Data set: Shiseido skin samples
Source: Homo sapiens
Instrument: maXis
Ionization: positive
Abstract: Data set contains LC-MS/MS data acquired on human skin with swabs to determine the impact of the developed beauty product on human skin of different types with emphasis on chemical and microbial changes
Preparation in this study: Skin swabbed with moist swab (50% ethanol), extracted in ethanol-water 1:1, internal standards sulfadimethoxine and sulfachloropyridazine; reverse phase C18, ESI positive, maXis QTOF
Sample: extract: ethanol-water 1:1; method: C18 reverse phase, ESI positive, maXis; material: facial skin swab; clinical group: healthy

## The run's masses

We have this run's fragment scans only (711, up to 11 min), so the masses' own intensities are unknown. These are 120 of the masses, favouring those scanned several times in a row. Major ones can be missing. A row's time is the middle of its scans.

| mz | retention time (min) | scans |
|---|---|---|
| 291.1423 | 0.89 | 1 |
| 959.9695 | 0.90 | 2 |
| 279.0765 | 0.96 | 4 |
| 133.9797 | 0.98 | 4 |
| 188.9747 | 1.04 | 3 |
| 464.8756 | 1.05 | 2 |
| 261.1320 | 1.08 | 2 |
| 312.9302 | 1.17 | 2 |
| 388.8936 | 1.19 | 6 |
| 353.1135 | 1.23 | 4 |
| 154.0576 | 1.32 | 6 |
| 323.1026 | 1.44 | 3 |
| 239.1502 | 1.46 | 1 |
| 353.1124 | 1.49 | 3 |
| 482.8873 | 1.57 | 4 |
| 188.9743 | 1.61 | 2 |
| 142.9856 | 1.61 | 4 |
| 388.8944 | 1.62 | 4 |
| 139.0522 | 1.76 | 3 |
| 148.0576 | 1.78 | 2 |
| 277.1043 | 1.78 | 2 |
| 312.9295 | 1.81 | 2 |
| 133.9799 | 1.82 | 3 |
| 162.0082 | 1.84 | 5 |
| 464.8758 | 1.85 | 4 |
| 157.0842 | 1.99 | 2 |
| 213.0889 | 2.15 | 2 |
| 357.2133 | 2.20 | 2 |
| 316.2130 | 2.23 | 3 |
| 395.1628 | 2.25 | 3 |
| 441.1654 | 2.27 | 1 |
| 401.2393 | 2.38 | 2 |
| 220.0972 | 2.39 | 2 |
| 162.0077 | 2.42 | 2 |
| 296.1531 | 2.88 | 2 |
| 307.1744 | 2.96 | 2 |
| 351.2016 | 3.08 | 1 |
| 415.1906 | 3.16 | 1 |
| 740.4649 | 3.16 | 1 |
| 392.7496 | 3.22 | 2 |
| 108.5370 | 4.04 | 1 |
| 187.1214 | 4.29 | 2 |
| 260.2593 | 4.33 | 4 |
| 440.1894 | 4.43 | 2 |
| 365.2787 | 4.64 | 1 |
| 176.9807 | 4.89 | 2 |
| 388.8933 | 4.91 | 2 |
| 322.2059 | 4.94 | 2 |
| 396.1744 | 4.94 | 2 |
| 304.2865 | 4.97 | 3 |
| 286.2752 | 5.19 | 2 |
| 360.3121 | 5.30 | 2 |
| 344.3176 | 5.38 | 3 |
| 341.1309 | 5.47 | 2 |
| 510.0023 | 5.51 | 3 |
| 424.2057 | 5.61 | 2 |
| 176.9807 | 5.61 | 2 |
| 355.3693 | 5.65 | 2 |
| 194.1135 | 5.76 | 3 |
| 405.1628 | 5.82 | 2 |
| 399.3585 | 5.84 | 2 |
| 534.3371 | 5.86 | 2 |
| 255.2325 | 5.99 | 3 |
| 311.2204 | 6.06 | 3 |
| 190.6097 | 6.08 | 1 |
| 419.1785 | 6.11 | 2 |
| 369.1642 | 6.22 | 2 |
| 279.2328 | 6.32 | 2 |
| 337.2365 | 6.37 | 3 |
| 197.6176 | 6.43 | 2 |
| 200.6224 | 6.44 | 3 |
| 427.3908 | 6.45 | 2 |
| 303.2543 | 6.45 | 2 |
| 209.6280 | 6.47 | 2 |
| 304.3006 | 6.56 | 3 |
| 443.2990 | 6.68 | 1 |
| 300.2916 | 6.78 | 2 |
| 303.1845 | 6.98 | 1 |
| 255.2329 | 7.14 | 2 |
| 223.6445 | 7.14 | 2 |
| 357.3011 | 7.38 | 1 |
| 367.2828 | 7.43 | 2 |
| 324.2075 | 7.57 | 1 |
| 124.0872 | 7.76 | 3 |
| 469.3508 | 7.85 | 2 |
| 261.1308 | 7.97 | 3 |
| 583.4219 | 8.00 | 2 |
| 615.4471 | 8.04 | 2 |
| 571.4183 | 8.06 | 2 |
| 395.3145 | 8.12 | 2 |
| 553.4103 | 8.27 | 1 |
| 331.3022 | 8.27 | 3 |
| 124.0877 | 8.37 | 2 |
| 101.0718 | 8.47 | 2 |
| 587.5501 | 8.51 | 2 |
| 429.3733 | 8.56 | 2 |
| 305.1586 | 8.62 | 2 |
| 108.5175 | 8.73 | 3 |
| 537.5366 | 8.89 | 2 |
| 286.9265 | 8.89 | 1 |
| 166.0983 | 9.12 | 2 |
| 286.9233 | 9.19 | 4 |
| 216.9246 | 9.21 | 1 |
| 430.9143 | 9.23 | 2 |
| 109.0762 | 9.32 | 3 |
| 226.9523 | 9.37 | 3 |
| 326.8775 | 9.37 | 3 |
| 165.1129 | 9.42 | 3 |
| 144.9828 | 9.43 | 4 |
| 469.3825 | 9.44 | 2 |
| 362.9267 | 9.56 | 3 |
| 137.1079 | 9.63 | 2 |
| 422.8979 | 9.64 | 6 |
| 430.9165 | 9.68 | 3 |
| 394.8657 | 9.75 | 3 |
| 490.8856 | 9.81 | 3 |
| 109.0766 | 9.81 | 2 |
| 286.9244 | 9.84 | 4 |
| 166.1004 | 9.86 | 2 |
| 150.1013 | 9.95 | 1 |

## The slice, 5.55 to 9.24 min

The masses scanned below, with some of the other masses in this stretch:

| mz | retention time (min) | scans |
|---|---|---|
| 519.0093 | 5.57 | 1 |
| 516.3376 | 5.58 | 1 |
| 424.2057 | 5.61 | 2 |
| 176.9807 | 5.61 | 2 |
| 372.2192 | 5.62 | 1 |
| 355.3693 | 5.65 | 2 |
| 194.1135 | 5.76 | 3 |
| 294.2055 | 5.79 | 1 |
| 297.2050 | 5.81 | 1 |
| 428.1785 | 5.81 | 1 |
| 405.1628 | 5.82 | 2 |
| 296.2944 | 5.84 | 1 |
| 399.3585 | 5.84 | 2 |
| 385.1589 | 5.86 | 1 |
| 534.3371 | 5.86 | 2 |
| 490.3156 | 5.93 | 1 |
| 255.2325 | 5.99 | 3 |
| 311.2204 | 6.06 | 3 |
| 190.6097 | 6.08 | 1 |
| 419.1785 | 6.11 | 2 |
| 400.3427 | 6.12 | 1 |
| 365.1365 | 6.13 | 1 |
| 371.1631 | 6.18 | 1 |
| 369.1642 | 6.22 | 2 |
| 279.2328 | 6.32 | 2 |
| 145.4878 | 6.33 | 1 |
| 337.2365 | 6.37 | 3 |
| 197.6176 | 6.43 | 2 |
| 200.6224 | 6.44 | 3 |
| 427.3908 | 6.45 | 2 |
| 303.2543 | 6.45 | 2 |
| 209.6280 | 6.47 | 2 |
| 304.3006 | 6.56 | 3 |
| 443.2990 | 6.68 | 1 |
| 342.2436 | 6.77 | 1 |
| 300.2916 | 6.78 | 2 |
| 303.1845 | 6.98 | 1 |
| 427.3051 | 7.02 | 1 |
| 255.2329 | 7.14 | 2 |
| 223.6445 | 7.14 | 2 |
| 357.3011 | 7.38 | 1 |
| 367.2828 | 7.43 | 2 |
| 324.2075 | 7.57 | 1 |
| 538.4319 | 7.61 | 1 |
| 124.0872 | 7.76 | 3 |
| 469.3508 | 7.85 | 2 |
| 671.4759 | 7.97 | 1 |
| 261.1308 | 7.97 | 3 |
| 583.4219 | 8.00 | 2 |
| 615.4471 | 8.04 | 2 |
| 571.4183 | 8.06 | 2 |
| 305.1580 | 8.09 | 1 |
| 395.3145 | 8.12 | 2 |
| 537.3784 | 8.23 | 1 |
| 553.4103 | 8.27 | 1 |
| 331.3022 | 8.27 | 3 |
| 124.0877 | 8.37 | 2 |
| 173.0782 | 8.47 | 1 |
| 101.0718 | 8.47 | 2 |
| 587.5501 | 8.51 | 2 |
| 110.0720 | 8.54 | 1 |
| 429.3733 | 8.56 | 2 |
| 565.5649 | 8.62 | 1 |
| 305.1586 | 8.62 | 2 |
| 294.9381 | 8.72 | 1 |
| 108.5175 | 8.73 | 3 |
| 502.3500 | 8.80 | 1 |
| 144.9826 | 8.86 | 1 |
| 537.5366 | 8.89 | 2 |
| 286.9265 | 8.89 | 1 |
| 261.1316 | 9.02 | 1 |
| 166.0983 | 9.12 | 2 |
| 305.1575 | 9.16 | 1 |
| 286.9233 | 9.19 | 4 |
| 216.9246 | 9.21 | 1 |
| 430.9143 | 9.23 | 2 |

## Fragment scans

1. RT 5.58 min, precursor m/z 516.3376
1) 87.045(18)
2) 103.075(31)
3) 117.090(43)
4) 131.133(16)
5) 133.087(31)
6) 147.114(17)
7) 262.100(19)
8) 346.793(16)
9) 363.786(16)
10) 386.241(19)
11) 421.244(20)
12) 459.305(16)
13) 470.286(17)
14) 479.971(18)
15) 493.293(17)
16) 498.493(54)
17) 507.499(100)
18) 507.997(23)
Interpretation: Low-mass fragments fit 87.045 C4H7O2+.

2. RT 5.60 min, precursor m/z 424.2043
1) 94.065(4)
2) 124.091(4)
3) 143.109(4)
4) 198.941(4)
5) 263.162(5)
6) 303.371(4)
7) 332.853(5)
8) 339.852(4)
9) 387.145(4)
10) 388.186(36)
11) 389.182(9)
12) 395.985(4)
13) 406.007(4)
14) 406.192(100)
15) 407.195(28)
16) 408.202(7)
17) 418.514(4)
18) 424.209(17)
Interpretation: Mass differences fit H2O to 406.192, 2 H2O to 388.186. Ranked ion formulas (unconfirmed): C18H36NO6P2+, score 0.14.

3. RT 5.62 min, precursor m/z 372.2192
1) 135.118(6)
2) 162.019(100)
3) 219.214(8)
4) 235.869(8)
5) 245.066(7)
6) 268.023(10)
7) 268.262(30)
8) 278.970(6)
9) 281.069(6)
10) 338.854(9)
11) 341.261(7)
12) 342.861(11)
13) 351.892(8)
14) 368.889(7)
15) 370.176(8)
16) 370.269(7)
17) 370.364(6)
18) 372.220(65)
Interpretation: Ion formula probably C17H35NNaO4S+. Estimated probability 0.58.
Peak assignments: 135.118: C10H15+; 219.214: C16H27+; 268.262: C17H34NO+; 372.220: C17H35NNaO4S+ (precursor)
Candidates for C17H35NO4S [M+Na]+, with the chance of each: 2-[methyl(tetradecanoyl)amino]ethanesulfonic acid, CCCCCCCCCCCCCC(=O)N(C)CCS(=O)(=O)O 44%; not listed 56%

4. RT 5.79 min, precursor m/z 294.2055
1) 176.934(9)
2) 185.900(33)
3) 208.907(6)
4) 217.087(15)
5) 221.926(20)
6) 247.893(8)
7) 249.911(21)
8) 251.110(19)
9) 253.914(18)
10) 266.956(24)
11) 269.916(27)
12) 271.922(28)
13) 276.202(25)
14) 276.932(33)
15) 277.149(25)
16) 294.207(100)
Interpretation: Ion formula probably C15H29NNaO3+. Another ion of the same compound would help confirm this. Some main peaks are unassigned, so the spectrum may be mixed.

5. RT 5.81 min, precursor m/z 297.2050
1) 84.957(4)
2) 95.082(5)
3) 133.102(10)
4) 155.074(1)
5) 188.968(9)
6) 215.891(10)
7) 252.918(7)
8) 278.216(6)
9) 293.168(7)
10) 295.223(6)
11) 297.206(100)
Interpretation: Composition C15H30NaO4+; not identified further. Another ion of the same compound would help confirm this.

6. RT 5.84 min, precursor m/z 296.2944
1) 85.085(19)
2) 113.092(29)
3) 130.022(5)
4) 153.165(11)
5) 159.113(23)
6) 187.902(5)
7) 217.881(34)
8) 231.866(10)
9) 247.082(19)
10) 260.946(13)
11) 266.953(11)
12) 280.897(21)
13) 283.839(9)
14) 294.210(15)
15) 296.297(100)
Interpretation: Ion formula probably C19H38NO+. Possibly formed in the source.

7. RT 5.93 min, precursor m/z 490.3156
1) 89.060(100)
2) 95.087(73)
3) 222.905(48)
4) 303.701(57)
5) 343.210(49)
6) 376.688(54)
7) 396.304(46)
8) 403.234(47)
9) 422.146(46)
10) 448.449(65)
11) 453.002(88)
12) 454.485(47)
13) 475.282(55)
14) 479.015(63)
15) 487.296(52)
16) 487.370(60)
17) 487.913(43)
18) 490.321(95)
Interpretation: Low-mass fragments fit 95.087 C7H11+, 89.060 C4H9O2+. Possible markers: 89.060 (polyethylene glycol unit).

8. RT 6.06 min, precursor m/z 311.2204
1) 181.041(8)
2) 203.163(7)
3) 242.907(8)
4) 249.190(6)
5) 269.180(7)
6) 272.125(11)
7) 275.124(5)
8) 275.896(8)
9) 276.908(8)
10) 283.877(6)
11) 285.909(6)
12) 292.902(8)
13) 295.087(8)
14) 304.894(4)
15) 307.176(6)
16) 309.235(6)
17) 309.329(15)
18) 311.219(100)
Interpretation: Ion formula probably C16H32NaO4+. Another ion of the same compound would help confirm this.

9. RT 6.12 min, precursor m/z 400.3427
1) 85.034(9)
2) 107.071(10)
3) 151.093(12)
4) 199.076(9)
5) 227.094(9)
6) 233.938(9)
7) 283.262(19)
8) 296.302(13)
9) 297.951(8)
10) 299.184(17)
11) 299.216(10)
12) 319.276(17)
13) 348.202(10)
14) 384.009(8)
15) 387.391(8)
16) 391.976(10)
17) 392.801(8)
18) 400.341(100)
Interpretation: Ion formula probably C23H46NO4+.

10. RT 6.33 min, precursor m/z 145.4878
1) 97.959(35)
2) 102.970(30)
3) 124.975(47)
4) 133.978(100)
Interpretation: Likely inorganic or metal-containing ion. This scan alone may not settle the call. Estimated probability 0.75.

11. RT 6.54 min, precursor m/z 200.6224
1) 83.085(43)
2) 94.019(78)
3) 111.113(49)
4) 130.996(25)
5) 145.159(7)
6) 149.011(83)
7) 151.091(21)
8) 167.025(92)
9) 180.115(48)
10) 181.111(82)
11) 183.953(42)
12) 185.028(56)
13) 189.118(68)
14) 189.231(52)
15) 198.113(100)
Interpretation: No annotation.

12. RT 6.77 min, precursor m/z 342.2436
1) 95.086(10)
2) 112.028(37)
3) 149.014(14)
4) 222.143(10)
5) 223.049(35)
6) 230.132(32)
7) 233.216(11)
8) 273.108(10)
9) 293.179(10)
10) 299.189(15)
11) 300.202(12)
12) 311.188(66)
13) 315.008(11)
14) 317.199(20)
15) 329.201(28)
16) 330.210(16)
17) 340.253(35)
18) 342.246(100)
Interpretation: Ion formula probably C22H32NO2+.

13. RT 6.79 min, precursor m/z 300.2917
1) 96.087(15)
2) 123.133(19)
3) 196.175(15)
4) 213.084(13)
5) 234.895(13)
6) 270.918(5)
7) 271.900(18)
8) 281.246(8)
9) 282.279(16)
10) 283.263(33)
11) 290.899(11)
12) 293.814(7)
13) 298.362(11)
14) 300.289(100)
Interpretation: Ion formula probably C18H38NO2+.

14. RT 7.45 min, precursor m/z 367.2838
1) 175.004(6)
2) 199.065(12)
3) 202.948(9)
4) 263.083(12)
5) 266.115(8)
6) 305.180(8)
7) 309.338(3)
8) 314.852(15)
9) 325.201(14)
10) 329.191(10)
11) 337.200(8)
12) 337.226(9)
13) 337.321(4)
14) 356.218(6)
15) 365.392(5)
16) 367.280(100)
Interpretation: Ion formula probably C20H40NaO4+. Another ion of the same compound would help confirm this.

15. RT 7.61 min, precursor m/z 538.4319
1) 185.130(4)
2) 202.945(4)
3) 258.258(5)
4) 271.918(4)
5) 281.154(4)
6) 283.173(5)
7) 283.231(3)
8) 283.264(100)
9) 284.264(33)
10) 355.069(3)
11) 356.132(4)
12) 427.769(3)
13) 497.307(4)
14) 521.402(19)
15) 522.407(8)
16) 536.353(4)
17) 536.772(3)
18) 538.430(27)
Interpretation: [M+NH4]+ of C28H56O8; a weak lead is CCCCCCCCCCCCCCCC(=O)OCCOCCOCCOCCOCCOCCO or something close to it. Estimated probability 0.67.
Peak assignments: 283.264: C18H35O2+; 521.402: C28H57O8+; 538.430: C28H60NO8+ (precursor)

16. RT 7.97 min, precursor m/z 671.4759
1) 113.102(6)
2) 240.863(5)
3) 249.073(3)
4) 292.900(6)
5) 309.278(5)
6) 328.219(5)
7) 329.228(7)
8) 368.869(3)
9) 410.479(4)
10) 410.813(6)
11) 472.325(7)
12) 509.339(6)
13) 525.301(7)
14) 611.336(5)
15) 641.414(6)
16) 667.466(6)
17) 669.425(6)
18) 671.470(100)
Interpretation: Ion formula probably C37H67O10+. This scan alone may not settle the call.

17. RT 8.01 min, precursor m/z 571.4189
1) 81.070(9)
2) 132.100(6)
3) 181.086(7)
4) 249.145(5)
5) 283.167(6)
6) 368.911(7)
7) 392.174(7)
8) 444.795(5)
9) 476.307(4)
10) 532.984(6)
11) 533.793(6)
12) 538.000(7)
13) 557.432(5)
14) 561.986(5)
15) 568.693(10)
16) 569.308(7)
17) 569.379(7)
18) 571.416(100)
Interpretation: Ion formula probably C30H60NaO8+. Another ion of the same compound would help confirm this.

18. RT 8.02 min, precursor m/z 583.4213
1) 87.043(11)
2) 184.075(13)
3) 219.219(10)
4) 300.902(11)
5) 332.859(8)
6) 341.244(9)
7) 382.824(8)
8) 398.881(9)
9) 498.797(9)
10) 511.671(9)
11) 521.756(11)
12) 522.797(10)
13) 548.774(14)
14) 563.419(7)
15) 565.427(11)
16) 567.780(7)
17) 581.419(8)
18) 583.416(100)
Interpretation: Mass differences fit HF to 563.419. Low-mass fragments fit 87.043 C4H7O2+.

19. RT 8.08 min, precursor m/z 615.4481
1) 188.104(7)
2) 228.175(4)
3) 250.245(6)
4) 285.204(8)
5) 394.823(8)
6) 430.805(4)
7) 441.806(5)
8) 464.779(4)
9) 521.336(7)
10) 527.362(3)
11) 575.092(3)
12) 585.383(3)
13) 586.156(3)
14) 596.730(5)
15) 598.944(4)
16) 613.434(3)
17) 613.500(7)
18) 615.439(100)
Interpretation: Ion formula probably C32H64NaO9+. Another ion of the same compound would help confirm this.

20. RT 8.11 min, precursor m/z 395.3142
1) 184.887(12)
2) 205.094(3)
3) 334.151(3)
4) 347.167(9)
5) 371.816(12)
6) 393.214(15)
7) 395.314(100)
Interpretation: Ion formula probably C24H43O4+. This scan alone may not settle the call.

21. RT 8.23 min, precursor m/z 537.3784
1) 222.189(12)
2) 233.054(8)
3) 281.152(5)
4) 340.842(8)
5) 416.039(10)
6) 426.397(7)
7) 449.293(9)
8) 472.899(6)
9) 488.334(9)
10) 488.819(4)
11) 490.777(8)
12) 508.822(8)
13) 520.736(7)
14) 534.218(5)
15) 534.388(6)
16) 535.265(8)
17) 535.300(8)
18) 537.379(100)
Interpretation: Ion formula probably C29H54NaO7+. Another ion of the same compound would help confirm this.

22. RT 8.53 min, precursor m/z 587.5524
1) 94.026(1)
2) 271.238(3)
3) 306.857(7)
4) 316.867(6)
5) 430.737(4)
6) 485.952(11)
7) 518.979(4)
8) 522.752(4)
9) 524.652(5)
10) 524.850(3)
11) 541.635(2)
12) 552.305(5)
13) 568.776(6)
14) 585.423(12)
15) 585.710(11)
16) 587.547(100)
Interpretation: Composition C36H72N2NaO2+; not identified further. Another ion of the same compound would help confirm this.

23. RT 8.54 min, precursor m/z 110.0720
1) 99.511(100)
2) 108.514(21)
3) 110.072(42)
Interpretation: Ion formula probably C5H8N3+. This scan alone may not settle the call. Some main peaks are unassigned, so the spectrum may be mixed.

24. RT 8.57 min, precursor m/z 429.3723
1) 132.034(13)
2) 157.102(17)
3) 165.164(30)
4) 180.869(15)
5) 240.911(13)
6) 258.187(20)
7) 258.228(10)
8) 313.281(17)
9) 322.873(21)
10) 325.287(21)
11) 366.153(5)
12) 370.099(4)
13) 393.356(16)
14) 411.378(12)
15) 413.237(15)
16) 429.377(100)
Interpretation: Ion formula probably C29H49O2+. This scan alone may not settle the call.

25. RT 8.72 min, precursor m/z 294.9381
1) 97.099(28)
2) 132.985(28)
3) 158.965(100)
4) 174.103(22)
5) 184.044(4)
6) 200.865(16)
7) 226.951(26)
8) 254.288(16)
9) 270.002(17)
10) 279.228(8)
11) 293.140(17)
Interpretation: Likely salt cluster ion. This scan alone may not settle the call. Estimated probability 0.77.

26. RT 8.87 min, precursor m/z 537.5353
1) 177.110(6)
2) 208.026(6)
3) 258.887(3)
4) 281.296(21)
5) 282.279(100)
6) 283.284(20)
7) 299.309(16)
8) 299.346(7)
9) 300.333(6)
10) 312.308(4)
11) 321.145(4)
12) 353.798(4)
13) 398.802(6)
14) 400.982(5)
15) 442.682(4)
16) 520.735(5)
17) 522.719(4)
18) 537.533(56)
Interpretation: [M+H]+ of C34H68N2O2; a weak lead is N-[2-(hexadecanoylamino)ethyl]hexadecanamide, CCCCCCCCCCCCCCCC(=O)NCCNC(=O)CCCCCCCCCCCCCCC or something close to it. Estimated probability 0.68. Class: Fatty Acyls.
Peak assignments: 281.296: C18H37N2+; 282.279: C18H36NO+; 299.309: C18H39N2O+; 299.346: C19H43N2+; 537.533: C34H69N2O2+ (precursor)

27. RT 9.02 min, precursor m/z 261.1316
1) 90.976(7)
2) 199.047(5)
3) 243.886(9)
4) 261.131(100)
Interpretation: Ion formula probably C10H22NaO6+. Another ion of the same compound would help confirm this.

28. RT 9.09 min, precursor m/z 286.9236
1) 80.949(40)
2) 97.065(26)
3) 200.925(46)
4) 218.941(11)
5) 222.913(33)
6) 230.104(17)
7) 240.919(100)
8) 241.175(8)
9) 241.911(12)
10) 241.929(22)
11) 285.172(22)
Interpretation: Likely inorganic or metal-containing ion. This scan alone may not settle the call. Estimated probability 0.74.

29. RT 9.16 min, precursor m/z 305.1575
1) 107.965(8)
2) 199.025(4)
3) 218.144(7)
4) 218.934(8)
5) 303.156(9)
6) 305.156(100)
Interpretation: Composition C12H26NaO7+; not identified further. Another ion of the same compound would help confirm this.

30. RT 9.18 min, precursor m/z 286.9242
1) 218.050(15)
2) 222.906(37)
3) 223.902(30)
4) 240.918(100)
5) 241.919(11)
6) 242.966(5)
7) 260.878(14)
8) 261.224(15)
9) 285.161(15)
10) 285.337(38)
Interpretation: Likely inorganic or metal-containing ion. This scan alone may not settle the call. Estimated probability 0.76.

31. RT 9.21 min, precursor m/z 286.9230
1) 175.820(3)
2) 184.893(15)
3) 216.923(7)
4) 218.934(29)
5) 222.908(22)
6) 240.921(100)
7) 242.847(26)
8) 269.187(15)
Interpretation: Likely inorganic or metal-containing ion. Estimated probability 0.80.

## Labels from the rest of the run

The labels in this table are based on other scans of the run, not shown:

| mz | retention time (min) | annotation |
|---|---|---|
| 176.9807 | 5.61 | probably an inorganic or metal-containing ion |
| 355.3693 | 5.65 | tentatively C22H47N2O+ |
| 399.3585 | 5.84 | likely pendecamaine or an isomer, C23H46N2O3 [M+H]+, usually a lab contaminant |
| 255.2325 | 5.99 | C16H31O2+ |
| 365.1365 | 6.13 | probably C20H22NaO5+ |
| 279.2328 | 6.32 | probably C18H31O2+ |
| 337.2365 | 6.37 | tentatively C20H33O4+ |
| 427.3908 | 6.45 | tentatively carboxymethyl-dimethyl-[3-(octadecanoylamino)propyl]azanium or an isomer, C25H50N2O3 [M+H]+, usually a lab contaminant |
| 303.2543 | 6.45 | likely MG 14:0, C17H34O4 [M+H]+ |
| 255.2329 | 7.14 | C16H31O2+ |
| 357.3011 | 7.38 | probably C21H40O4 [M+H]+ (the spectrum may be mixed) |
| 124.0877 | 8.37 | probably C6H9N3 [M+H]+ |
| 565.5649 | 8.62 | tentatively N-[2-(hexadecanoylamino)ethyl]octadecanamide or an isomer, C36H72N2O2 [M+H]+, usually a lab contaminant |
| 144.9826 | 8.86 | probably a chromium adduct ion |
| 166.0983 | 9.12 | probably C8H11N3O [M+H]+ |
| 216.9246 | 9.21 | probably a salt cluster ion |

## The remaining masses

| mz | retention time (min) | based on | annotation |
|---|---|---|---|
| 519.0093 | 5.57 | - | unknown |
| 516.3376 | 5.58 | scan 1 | unknown |
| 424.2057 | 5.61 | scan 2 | unknown |
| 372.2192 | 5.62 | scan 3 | tentatively C17H35NNaO4S+ |
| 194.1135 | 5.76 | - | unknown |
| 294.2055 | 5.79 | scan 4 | tentatively C15H29NNaO3+ (the spectrum may be mixed) |
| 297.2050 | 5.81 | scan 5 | probably C15H30NaO4+ |
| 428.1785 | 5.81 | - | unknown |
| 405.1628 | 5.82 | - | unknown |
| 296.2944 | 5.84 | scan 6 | tentatively C19H38NO+ |
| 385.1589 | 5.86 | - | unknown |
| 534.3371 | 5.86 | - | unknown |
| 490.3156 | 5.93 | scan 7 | unknown |
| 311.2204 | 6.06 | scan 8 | tentatively C16H32NaO4+ |
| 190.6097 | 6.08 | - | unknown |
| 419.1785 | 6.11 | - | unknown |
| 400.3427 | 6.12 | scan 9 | tentatively C23H46NO4+ |
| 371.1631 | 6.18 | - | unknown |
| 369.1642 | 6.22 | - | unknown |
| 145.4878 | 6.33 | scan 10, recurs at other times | probably an inorganic or metal-containing ion (perhaps background, or a peak's tail) |
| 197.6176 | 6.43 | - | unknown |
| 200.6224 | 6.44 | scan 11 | unknown |
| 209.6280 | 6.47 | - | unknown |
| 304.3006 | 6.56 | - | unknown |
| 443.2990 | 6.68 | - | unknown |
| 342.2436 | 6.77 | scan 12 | tentatively C22H32NO2+ |
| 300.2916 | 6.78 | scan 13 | tentatively C18H38NO2+ |
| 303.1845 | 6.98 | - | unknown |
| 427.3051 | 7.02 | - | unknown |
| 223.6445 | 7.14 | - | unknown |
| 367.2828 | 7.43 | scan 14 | tentatively C20H40NaO4+ |
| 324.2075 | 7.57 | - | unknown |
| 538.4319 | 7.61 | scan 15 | tentatively CCCCCCCCCCCCCCCC(=O)OCCOCCOCCOCCOCCOCCO or an isomer, C28H56O8 [M+NH4]+, usually a lab contaminant |
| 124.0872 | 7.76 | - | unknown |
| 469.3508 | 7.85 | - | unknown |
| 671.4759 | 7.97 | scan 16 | tentatively C37H67O10+ |
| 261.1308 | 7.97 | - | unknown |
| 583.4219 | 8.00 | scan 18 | unknown |
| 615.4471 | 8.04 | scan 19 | tentatively C32H64NaO9+, in a PEG-type series, so probably a contaminant |
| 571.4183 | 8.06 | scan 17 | tentatively C30H60NaO8+, in a PEG-type series, so probably a contaminant |
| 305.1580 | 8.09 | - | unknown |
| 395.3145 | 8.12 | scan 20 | tentatively C24H43O4+ |
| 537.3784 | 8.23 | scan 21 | tentatively C29H54NaO7+ |
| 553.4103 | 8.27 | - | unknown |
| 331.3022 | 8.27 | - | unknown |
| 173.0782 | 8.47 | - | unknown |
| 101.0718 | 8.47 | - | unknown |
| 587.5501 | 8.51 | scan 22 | probably C36H72N2NaO2+ |
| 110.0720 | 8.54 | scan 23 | tentatively C5H8N3+ (the spectrum may be mixed) |
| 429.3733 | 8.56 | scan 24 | tentatively C29H49O2+ |
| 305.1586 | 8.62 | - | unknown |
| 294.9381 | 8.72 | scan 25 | probably a salt cluster ion |
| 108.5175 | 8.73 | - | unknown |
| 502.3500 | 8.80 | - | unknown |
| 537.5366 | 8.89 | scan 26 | tentatively N-[2-(hexadecanoylamino)ethyl]hexadecanamide or an isomer, C34H68N2O2 [M+H]+, usually a lab contaminant |
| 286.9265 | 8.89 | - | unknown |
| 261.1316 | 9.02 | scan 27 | tentatively C10H22NaO6+ |
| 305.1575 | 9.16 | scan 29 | probably C12H26NaO7+ |
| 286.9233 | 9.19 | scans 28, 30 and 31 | probably an inorganic or metal-containing ion |
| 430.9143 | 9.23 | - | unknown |